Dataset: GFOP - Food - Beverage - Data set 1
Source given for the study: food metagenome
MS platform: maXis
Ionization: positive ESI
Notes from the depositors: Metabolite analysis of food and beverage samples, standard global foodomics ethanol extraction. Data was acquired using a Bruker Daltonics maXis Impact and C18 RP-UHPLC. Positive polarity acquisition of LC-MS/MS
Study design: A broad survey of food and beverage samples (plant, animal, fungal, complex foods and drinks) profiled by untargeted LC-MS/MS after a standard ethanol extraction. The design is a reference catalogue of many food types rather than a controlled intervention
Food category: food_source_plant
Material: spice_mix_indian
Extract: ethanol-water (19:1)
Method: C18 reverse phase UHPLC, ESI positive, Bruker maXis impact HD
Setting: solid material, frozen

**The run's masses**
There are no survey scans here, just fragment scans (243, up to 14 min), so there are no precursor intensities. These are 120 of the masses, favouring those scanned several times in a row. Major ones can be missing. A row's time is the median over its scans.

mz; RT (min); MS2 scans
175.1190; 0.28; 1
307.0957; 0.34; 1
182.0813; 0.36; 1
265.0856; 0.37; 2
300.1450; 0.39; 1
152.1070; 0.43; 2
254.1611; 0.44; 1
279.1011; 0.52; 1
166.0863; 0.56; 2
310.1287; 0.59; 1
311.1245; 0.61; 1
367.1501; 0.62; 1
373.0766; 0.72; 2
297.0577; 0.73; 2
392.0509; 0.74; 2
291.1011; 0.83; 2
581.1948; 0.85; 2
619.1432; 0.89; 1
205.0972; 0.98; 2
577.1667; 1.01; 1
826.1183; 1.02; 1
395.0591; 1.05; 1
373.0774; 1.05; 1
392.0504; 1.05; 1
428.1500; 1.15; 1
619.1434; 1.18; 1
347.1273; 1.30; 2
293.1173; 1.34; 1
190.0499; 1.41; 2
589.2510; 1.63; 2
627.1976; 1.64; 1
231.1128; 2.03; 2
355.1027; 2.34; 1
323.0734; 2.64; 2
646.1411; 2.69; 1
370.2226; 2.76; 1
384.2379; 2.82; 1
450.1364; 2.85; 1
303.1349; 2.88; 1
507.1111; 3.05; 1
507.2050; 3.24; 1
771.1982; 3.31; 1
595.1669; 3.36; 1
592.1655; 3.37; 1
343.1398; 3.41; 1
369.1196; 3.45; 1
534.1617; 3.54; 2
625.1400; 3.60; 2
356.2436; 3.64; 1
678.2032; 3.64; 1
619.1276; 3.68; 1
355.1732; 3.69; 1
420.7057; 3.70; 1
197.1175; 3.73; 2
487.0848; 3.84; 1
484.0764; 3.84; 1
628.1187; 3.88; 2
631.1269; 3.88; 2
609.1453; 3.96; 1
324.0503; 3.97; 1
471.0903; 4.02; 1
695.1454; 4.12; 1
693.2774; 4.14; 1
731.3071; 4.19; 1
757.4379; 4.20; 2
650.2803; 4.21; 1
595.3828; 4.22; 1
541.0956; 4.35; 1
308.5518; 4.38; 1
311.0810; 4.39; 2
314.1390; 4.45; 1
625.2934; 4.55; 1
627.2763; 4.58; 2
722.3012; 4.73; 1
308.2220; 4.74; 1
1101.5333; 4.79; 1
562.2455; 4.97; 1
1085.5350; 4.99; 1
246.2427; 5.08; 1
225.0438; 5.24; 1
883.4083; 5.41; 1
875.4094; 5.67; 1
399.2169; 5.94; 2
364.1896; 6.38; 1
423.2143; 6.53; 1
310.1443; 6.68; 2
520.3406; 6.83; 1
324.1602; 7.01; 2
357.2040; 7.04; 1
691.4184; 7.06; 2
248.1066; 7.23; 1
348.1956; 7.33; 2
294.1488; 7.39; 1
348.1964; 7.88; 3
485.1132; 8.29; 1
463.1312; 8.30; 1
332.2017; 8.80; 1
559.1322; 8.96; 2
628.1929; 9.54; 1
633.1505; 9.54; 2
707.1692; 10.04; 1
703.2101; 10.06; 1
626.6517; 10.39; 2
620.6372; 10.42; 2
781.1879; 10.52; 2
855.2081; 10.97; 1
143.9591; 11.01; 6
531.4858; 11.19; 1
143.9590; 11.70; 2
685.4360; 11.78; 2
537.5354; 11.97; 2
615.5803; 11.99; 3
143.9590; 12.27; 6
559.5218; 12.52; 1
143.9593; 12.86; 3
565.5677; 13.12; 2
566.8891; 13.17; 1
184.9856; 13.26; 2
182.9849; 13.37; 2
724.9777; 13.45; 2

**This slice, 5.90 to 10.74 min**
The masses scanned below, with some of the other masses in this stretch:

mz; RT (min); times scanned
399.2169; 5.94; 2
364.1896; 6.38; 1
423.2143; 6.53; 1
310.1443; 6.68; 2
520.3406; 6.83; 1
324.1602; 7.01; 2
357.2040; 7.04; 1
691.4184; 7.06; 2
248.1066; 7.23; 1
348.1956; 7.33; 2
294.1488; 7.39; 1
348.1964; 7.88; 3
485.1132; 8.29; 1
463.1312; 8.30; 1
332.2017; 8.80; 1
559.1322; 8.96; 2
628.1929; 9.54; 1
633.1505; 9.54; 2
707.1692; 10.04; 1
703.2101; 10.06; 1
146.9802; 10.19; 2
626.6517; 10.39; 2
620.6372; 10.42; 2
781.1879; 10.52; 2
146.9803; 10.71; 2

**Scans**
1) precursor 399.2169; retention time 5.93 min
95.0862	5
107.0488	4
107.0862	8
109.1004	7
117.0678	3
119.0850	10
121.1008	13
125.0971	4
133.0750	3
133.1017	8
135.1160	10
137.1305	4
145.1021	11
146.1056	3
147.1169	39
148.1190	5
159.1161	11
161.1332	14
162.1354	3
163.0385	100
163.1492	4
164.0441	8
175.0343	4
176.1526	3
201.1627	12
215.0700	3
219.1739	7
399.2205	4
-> Ion C24H31O5+, likely [M+H]+ of C24H30O5; structure open. (p = 0.94).
Fragment ions: 95.0862 = C7H11+; 107.0862 = C8H11+; 109.1004 = C8H13+; 119.0850 = C9H11+; 121.1008 = C9H13+; 133.1017 = C10H13+; 135.1160 = C10H15+; 145.1021 = C11H13+; 147.1169 = C11H15+; 159.1161 = C12H15+; 161.1332 = C12H17+; 163.0385 = C9H7O3+; 219.1739 = C15H23O+; 399.2205 = precursor
Possible structures for C24H30O5 [M+H]+ (probability): Gumosin, CC1(O)C=CC2C(C)(C)C(O)CCC2(C)C1COc1ccc2ccc(=O)oc2c1 (0.05); C=C(C)C(CCC(C)=CCCC(C)=CCOc1ccc2ccc(=O)oc2c1)OO (0.04); CC(=CCCC(C)=CCOc1ccc2ccc(=O)oc2c1)CC=CC(C)(C)OO (0.04); other (0.87)

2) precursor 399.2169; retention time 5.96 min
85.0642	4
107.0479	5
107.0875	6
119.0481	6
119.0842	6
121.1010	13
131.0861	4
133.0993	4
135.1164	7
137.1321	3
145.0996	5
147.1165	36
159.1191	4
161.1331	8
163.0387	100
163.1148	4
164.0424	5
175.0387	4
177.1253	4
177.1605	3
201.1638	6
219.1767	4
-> Ion C24H31O5+, likely [M+H]+ of C24H30O5; structure open. (p = 0.94).
Fragment ions: 121.1010 = C9H13+; 135.1164 = C10H15+; 147.1165 = C11H15+; 161.1331 = C12H17+; 163.0387 = C9H7O3+; 175.0387 = C10H7O3+; 201.1638 = C15H21+
Possible structures for C24H30O5 [M+H]+ (probability): Gumosin, CC1(O)C=CC2C(C)(C)C(O)CCC2(C)C1COc1ccc2ccc(=O)oc2c1 (0.05); C=C(C)C(CCC(C)=CCCC(C)=CCOc1ccc2ccc(=O)oc2c1)OO (0.04); CC(=CCCC(C)=CCOc1ccc2ccc(=O)oc2c1)CC=CC(C)(C)OO (0.04); other (0.87)

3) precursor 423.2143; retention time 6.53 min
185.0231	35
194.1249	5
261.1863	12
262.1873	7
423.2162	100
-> Ion C24H32NaO5+, likely [M+Na]+ of C24H32O5; structure open. (p = 0.92).
Possible structures for C24H32O5 [M+Na]+ (probability): CC1(O)CCC2C(C)(C)C(O)CCC2(C)C1COc1ccc2ccc(=O)oc2c1 (0.07); 10'R-karatavicinol, CC(=CCOc1ccc2ccc(=O)oc2c1)CCC=C(C)CCC(O)C(C)(C)O (0.07); other (0.86)

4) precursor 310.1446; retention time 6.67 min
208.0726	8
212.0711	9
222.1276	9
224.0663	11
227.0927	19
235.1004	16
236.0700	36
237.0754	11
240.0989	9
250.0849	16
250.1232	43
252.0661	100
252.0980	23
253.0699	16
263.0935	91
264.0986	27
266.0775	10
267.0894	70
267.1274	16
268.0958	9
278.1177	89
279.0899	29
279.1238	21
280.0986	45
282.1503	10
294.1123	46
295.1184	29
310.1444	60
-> Ion C19H20NO3+, likely [M+H]+ of C19H19NO3; structure open. (p = 0.77).
Fragment ions: 212.0711 = C13H10NO2+ (loss of C6H10O); 222.1276 = C16H16N+ (loss of C3H4O3); 236.0700 = C15H10NO2+ (loss of C4H10O); 250.1232 = C17H16NO+ (loss of C2H4O2); 252.0661 = C15H10NO3+ (loss of C4H10); 263.0935 = C17H13NO2+•; 267.0894 = C16H13NO3+•; 278.1177 = C18H16NO2+ (loss of CH4O); 294.1123 = C18H16NO3+ (loss of CH4); 310.1444 = precursor
Possible structures for C19H19NO3 [M+H]+ (probability): Koenigine, COc1cc2c(cc1O)[nH]c1c3c(c(C)cc12)OC(C)(C)C=C3 (0.21); other (0.79)

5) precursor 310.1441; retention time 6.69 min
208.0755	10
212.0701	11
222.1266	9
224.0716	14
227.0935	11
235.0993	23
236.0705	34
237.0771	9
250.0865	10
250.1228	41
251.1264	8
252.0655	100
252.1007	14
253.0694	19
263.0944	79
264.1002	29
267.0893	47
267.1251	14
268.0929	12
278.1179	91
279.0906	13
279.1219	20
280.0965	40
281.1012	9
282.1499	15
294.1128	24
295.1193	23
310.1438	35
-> Ion C19H20NO3+, likely [M+H]+ of C19H19NO3; structure open. (p = 0.77).
Fragment ions: 208.0755 = C14H10NO+; 212.0701 = C13H10NO2+ (loss of C6H10O); 224.0716 = C14H10NO2+ (loss of C5H10O); 227.0935 = C14H13NO2+•; 235.0993 = C16H13NO+•; 236.0705 = C15H10NO2+ (loss of C4H10O); 250.0865 = C16H12NO2+ (loss of C3H8O); 250.1228 = C17H16NO+ (loss of C2H4O2); 252.0655 = C15H10NO3+ (loss of C4H10); 263.0944 = C17H13NO2+•; 267.0893 = C16H13NO3+•; 267.1251 = C17H17NO2+•; 278.1179 = C18H16NO2+ (loss of CH4O); 280.0965 = C17H14NO3+ (loss of C2H6); 282.1499 = C18H20NO2+ (loss of CO); 294.1128 = C18H16NO3+ (loss of CH4); 295.1193 = C18H17NO3+•; 310.1438 = precursor
Possible structures for C19H19NO3 [M+H]+ (probability): Koenigine, COc1cc2c(cc1O)[nH]c1c3c(c(C)cc12)OC(C)(C)C=C3 (0.21); other (0.79)

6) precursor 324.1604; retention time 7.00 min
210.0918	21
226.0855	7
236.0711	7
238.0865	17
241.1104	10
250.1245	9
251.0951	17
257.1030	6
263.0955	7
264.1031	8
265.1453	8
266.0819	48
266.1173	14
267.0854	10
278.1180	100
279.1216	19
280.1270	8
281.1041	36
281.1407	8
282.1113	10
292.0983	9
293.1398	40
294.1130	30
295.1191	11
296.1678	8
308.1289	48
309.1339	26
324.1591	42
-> Ion C20H22NO3+, likely [M+H]+ of C20H21NO3; structure open. (p = 0.84).
Fragment ions: 210.0918 = C14H12NO+; 226.0855 = C14H12NO2+ (loss of C6H10O); 236.0711 = C15H10NO2+ (loss of C5H12O); 238.0865 = C15H12NO2+ (loss of C5H10O); 241.1104 = C15H15NO2+•; 251.0951 = C16H13NO2+•; 266.0819 = C16H12NO3+ (loss of C4H10); 266.1173 = C17H16NO2+ (loss of C3H6O); 278.1180 = C18H16NO2+ (loss of C2H6O); 281.1041 = C17H15NO3+•; 294.1130 = C18H16NO3+ (loss of C2H6); 308.1289 = C19H18NO3+ (loss of CH4); 324.1591 = precursor
Possible structures for C20H21NO3 [M+H]+ (probability): Koenigicine, COc1cc2[nH]c3c4c(c(C)cc3c2cc1OC)OC(C)(C)C=C4 (0.44); Mukonicine, COc1cc(OC)c2[nH]c3c4c(c(C)cc3c2c1)OC(C)(C)C=C4 (0.10); 3,8-dimethoxy-6,6,11-trimethylchromeno[4,3-b]indole, COc1ccc2c(c1)OC(C)(C)c1c-2n(C)c2ccc(OC)cc12 (0.03); other (0.43)

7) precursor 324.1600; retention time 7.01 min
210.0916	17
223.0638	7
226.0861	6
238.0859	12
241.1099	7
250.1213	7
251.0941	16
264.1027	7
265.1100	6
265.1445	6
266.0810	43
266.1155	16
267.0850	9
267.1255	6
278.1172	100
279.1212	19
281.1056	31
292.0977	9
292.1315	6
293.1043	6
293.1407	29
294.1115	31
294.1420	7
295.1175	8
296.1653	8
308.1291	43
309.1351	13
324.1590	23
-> Composition C20H22NO3+; not identified further. (p = 0.99).
Fragment ions: 210.0916 = C14H12NO+; 226.0861 = C14H12NO2+ (loss of C6H10O); 238.0859 = C15H12NO2+ (loss of C5H10O); 251.0941 = C16H13NO2+•; 264.1027 = C17H14NO2+ (loss of C3H8O); 266.0810 = C16H12NO3+ (loss of C4H10); 278.1172 = C18H16NO2+ (loss of C2H6O); 281.1056 = C17H15NO3+•; 293.1407 = C19H19NO2+•; 294.1115 = C18H16NO3+ (loss of C2H6); 296.1653 = C19H22NO2+ (loss of CO); 308.1291 = C19H18NO3+ (loss of CH4); 324.1590 = precursor

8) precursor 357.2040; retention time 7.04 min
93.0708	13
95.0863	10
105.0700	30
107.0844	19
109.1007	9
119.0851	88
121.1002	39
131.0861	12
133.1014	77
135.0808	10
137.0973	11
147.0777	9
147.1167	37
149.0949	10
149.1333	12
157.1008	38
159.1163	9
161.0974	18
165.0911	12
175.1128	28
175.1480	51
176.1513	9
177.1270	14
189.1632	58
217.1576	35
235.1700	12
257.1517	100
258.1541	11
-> Ion C20H30NaO4+, likely [M+Na]+ of C20H30O4; structure open. (p = 0.90).
Fragment ions: 93.0708 = C7H9+; 95.0863 = C7H11+; 105.0700 = C8H9+; 109.1007 = C8H13+; 119.0851 = C9H11+; 121.1002 = C9H13+; 131.0861 = C10H11+; 133.1014 = C10H13+; 135.0808 = C9H11O+; 147.0777 = C8H12NaO+; 147.1167 = C11H15+; 149.1333 = C11H17+; 157.1008 = C12H13+; 159.1163 = C12H15+; 165.0911 = C10H13O2+; 175.1128 = C12H15O+; 175.1480 = C13H19+; 177.1270 = C12H17O+; 189.1632 = C14H21+; 235.1700 = C15H23O2+; 257.1517 = C15H22NaO2+
Possible structures for C20H30O4 [M+Na]+ (probability): Crispanone, CC=C(C)C(=O)OC1C=C(C)CCC2(O)C(C(C)C)CC(=O)C12C (0.18); Lapidine, CC=C(C)C(=O)OC1CC(C)=CC(=O)C2(C)CCC(O)(C(C)C)C12 (0.09); other (0.73)

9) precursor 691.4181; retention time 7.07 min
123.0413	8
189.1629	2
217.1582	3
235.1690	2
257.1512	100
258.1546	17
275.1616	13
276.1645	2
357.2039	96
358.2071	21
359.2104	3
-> Comes out with scan 8, and the two masses fit one molecule, C20H30O4, as [M+Na]+ there and [2M+Na]+ here. So this ion is probably C40H60NaO8+.
Fragment ions: 123.0413 = C5H8NaO2+; 257.1512 = C15H22NaO2+; 275.1616 = C15H24NaO3+; 357.2039 = C20H30NaO4+

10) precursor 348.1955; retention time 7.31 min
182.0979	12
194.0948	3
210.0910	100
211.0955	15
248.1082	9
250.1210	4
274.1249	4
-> Composition C23H26NO2+; not identified further. (p = 0.97).
Fragment ions: 210.0910 = C14H12NO+
Possible structures for C23H25NO2 [M+H]+ (probability): C=C(C)C(O)CCC1(C)C=Cc2c(c(C)cc3c2[nH]c2ccccc23)O1 (0.09); C=C(C)C(O)CCC1(C)C=Cc2c(ccc3c2[nH]c2ccc(C)cc23)O1 (0.05); Cc1cc2c3ccccc3n3c2c2c1OC1(C)CC2C(CC1O)C3(C)C (0.04); other (0.82)

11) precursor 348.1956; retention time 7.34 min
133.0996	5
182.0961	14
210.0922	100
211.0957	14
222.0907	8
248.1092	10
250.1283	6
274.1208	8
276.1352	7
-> Composition C23H26NO2+; not identified further. (p = 0.97). Likely class: Indoles and derivatives.
Fragment ions: 182.0961 = C13H12N+; 210.0922 = C14H12NO+; 222.0907 = C15H12NO+
Possible structures for C23H25NO2 [M+H]+ (probability): C=C(C)C(O)CCC1(C)C=Cc2c(c(C)cc3c2[nH]c2ccccc23)O1 (0.09); C=C(C)C(O)CCC1(C)C=Cc2c(ccc3c2[nH]c2ccc(C)cc23)O1 (0.05); Cc1cc2c3ccccc3n3c2c2c1OC1(C)CC2C(CC1O)C3(C)C (0.04); other (0.82)

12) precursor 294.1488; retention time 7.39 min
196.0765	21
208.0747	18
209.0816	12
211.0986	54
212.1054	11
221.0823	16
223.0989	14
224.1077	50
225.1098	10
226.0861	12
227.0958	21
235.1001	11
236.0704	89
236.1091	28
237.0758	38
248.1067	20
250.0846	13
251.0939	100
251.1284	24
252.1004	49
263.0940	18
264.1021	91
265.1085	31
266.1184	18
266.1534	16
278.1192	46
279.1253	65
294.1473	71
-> Composition C19H20NO2+; not identified further. (p = 0.90).
Fragment ions: 196.0765 = C13H10NO+ (loss of C6H10O); 211.0986 = C14H13NO+•; 223.0989 = C15H13NO+•; 224.1077 = C15H14NO+ (loss of C4H6O); 226.0861 = C14H12NO2+ (loss of C5H8); 235.1001 = C16H13NO+•; 236.0704 = C15H10NO2+ (loss of C4H10); 248.1067 = C17H14NO+ (loss of C2H6O); 251.0939 = C16H13NO2+•; 264.1021 = C17H14NO2+ (loss of C2H6); 266.1184 = C17H16NO2+ (loss of C2H4); 266.1534 = C18H20NO+ (loss of CO); 279.1253 = C18H17NO2+•; 294.1473 = precursor
Possible structures for C19H19NO2 [M+H]+ (probability): O-Methylmurrayamine A, COc1ccc2c(c1)[nH]c1c3c(c(C)cc12)OC(C)(C)C=C3 (0.07); Dehydronuciferine, COc1cc2c3c(cc4ccccc4c3c1OC)N(C)CC2 (0.07); Koenimbine, COc1ccc2[nH]c3c4c(c(C)cc3c2c1)OC(C)(C)C=C4 (0.06); COc1cccc2c1[nH]c1c3c(c(C)cc12)OC(C)(C)C=C3 (0.04); 5-methoxy-3,3,8-trimethyl-11H-pyrano[3,2-a]carbazole, COc1cc2c([nH]c3ccc(C)cc32)c2c1OC(C)(C)C=C2 (0.03); other (0.73)

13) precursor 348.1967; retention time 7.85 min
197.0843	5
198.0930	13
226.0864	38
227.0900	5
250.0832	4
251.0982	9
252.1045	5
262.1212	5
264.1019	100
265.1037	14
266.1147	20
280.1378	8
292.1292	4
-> Tentative formulas, best first: C23H26NO2+ 0.69. Top candidate: [M+H]+ of C23H25NO2. Under C23H26NO2+: assigned product ions: 264.1019 C17H14NO2+, 226.0864 C14H12NO2+. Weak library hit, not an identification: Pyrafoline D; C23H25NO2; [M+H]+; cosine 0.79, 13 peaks.

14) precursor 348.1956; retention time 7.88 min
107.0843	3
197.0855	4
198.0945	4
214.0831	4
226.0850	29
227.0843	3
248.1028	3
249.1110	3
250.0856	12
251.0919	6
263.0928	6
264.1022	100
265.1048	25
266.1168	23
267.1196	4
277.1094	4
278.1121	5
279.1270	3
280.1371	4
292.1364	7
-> Tentative formulas, best first: C23H26NO2+ 0.40; C15H30N3O4S+ 0.31. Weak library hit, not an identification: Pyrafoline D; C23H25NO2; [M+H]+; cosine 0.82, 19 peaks.

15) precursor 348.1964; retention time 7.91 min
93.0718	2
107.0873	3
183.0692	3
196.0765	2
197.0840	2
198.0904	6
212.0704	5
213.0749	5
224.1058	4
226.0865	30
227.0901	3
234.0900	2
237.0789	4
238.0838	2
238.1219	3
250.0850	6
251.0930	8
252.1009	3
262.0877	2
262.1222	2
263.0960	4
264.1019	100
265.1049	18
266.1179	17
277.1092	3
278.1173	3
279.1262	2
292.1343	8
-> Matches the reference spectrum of Mahanine. Formula C23H25NO2, ion [M+H]+, structure CC(C)=CCCC1(C)C=Cc2c(c(C)cc3c2[nH]c2cc(O)ccc23)O1. Ambiguous: Pyrafoline D (CC(C)=CCCC1(C)C=Cc2c(ccc3c2[nH]c2cc(O)c(C)cc23)O1) fits too.
Fragment ions: 196.0765 = C13H10NO+; 212.0704 = C13H10NO2+; 226.0865 = C14H12NO2+; 238.1219 = C16H16NO+; 264.1019 = C17H14NO2+ (loss of C6H12); 266.1179 = C17H16NO2+ (loss of C6H10); 278.1173 = C18H16NO2+ (loss of C5H10); 292.1343 = C19H18NO2+ (loss of C4H8)

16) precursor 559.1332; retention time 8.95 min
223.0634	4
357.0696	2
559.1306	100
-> Reads as siloxane background ion. (p = 0.95)

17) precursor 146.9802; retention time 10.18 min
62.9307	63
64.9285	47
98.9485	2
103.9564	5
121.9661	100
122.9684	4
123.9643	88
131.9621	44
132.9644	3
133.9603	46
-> Reads as inorganic or metal-containing ion. (p = 0.80)

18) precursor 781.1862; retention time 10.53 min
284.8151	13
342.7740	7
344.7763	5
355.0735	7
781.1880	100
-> Reads as siloxane background ion. This scan alone may not settle the call. (p = 0.93)

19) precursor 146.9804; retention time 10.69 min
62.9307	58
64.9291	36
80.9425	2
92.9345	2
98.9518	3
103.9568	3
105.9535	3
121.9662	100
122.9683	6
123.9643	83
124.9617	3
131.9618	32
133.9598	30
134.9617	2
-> Reads as inorganic or metal-containing ion. (p = 0.80)

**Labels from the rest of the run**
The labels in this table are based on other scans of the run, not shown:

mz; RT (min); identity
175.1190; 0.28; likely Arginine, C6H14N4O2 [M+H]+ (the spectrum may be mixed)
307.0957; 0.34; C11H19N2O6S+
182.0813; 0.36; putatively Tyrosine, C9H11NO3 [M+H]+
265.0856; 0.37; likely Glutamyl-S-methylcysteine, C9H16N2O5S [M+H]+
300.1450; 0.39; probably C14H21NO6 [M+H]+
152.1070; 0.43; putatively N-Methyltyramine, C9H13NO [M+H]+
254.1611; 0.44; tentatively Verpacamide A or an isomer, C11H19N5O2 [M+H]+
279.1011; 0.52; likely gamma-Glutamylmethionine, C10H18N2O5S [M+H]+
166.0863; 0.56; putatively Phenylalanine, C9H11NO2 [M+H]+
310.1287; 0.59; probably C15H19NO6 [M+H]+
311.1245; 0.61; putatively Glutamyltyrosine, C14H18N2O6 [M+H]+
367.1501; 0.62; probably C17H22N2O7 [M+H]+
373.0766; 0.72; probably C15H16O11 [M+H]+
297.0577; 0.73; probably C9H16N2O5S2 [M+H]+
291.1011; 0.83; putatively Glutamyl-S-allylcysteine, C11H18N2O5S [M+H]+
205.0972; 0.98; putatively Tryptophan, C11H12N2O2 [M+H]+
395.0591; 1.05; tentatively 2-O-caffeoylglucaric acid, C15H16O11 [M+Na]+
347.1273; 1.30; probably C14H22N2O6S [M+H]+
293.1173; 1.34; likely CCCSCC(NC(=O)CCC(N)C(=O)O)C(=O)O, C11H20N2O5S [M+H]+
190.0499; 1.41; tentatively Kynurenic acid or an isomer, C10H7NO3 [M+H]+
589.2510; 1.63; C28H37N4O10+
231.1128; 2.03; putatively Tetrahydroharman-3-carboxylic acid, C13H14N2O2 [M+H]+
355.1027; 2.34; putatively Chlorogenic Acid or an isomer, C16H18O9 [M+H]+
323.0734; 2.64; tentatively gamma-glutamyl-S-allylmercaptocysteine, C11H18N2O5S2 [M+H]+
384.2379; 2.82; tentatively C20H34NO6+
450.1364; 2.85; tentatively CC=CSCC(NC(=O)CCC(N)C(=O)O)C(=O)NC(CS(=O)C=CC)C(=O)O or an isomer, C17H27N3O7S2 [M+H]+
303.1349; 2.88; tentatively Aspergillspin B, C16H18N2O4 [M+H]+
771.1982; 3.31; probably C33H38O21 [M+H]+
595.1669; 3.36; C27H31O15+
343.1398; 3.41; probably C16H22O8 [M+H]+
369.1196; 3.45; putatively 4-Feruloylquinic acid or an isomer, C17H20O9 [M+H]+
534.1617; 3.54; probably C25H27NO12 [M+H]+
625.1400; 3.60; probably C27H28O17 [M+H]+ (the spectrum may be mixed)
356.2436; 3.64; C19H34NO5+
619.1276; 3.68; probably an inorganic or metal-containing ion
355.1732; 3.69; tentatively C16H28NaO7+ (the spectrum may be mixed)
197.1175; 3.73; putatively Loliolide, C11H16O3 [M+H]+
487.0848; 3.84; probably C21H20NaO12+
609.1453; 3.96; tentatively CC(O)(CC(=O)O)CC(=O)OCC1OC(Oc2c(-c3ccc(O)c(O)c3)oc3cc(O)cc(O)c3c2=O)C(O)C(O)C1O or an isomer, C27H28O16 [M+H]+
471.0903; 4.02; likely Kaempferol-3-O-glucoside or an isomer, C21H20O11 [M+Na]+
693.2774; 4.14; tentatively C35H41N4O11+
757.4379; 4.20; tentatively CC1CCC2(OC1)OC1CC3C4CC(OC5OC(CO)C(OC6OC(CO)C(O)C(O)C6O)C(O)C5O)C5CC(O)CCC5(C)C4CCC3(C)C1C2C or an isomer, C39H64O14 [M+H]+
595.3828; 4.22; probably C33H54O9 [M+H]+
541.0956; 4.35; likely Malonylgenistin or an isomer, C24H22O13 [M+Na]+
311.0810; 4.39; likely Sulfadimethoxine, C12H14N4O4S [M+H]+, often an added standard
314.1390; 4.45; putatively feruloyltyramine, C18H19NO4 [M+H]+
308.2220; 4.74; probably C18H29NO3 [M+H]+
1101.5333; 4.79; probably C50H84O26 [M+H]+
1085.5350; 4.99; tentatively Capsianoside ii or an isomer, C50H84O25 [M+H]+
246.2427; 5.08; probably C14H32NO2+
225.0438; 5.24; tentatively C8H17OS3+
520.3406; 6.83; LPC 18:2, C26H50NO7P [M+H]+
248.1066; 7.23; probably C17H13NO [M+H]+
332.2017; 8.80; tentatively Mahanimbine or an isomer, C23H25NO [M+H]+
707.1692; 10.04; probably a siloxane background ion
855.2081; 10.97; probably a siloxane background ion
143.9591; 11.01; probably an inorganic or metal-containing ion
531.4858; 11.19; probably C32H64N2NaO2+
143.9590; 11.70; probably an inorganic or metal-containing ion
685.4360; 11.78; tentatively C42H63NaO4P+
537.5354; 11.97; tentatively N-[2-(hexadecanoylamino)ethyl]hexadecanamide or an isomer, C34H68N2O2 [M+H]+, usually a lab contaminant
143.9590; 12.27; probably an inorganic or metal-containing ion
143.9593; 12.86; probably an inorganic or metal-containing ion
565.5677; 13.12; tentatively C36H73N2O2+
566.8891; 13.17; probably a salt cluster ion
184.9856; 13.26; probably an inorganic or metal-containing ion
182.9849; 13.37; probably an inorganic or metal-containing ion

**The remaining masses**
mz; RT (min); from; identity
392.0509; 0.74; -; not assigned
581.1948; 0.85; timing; probably [2M+H]+ of the molecule that gives 291.1011 (putatively Glutamyl-S-allylcysteine)
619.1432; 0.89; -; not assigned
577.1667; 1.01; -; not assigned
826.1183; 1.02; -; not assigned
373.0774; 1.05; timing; probably [M+H]+ of the molecule that gives 395.0591 (tentatively 2-O-caffeoylglucaric acid)
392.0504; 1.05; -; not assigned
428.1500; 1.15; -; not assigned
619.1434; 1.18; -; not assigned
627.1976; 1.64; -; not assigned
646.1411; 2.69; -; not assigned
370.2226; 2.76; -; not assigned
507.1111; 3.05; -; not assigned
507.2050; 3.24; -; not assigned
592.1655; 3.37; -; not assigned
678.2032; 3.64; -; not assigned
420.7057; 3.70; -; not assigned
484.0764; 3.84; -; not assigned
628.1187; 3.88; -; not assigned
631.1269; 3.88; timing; probably [M+Na]+ of the molecule that gives 609.1453 (C27H28O16)
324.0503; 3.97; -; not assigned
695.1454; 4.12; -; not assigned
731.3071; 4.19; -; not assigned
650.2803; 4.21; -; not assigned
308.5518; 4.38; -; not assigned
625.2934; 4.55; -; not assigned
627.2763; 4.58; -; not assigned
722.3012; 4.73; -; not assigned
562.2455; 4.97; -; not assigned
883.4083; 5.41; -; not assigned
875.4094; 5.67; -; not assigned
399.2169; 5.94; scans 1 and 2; probably C24H30O5 [M+H]+
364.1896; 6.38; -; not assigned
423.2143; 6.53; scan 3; probably C24H32O5 [M+Na]+
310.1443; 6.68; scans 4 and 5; probably C19H19NO3 [M+H]+
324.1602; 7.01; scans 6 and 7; probably C20H21NO3 [M+H]+
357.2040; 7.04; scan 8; probably C20H30O4 [M+Na]+
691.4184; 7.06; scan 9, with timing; probably [2M+Na]+ of the molecule that gives 357.2040 (C20H30O4)
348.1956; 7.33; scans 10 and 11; C23H26NO2+
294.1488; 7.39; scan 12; C19H20NO2+
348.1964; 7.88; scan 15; putatively Mahanine or an isomer, C23H25NO2 [M+H]+
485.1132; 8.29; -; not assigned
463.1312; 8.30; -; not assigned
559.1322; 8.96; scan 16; probably a siloxane background ion
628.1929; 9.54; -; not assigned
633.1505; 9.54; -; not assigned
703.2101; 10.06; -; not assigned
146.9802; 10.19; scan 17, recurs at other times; probably an inorganic or metal-containing ion (perhaps background, or a peak's tail)
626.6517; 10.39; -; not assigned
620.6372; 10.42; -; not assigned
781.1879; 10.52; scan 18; probably a siloxane background ion
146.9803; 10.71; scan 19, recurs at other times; probably an inorganic or metal-containing ion (perhaps background, or a peak's tail)
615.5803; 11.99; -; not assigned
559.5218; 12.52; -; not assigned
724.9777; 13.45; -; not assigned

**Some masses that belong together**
- At 0.83 min, 2 masses probably come from one molecule, putatively Glutamyl-S-allylcysteine (C11H18N2O5S): 291.1011 [M+H]+ and 581.1948 [2M+H]+.
- At 1.05 min, 2 masses probably come from one molecule, tentatively 2-O-caffeoylglucaric acid (C15H16O11): 395.0591 [M+Na]+ and 373.0774 [M+H]+.
- At 3.96 min, 2 masses probably come from one molecule, tentatively CC(O)(CC(=O)O)CC(=O)OCC1OC(Oc2c(-c3ccc(O)c(O)c3)oc3cc(O)cc(O)c3c2=O)C(O)C(O)C1O or an isomer (C27H28O16): 609.1453 [M+H]+ and 631.1269 [M+Na]+.
- At 7.04 min, 2 masses probably come from one molecule, C20H30O4: 357.2040 [M+Na]+ and 691.4184 [2M+Na]+.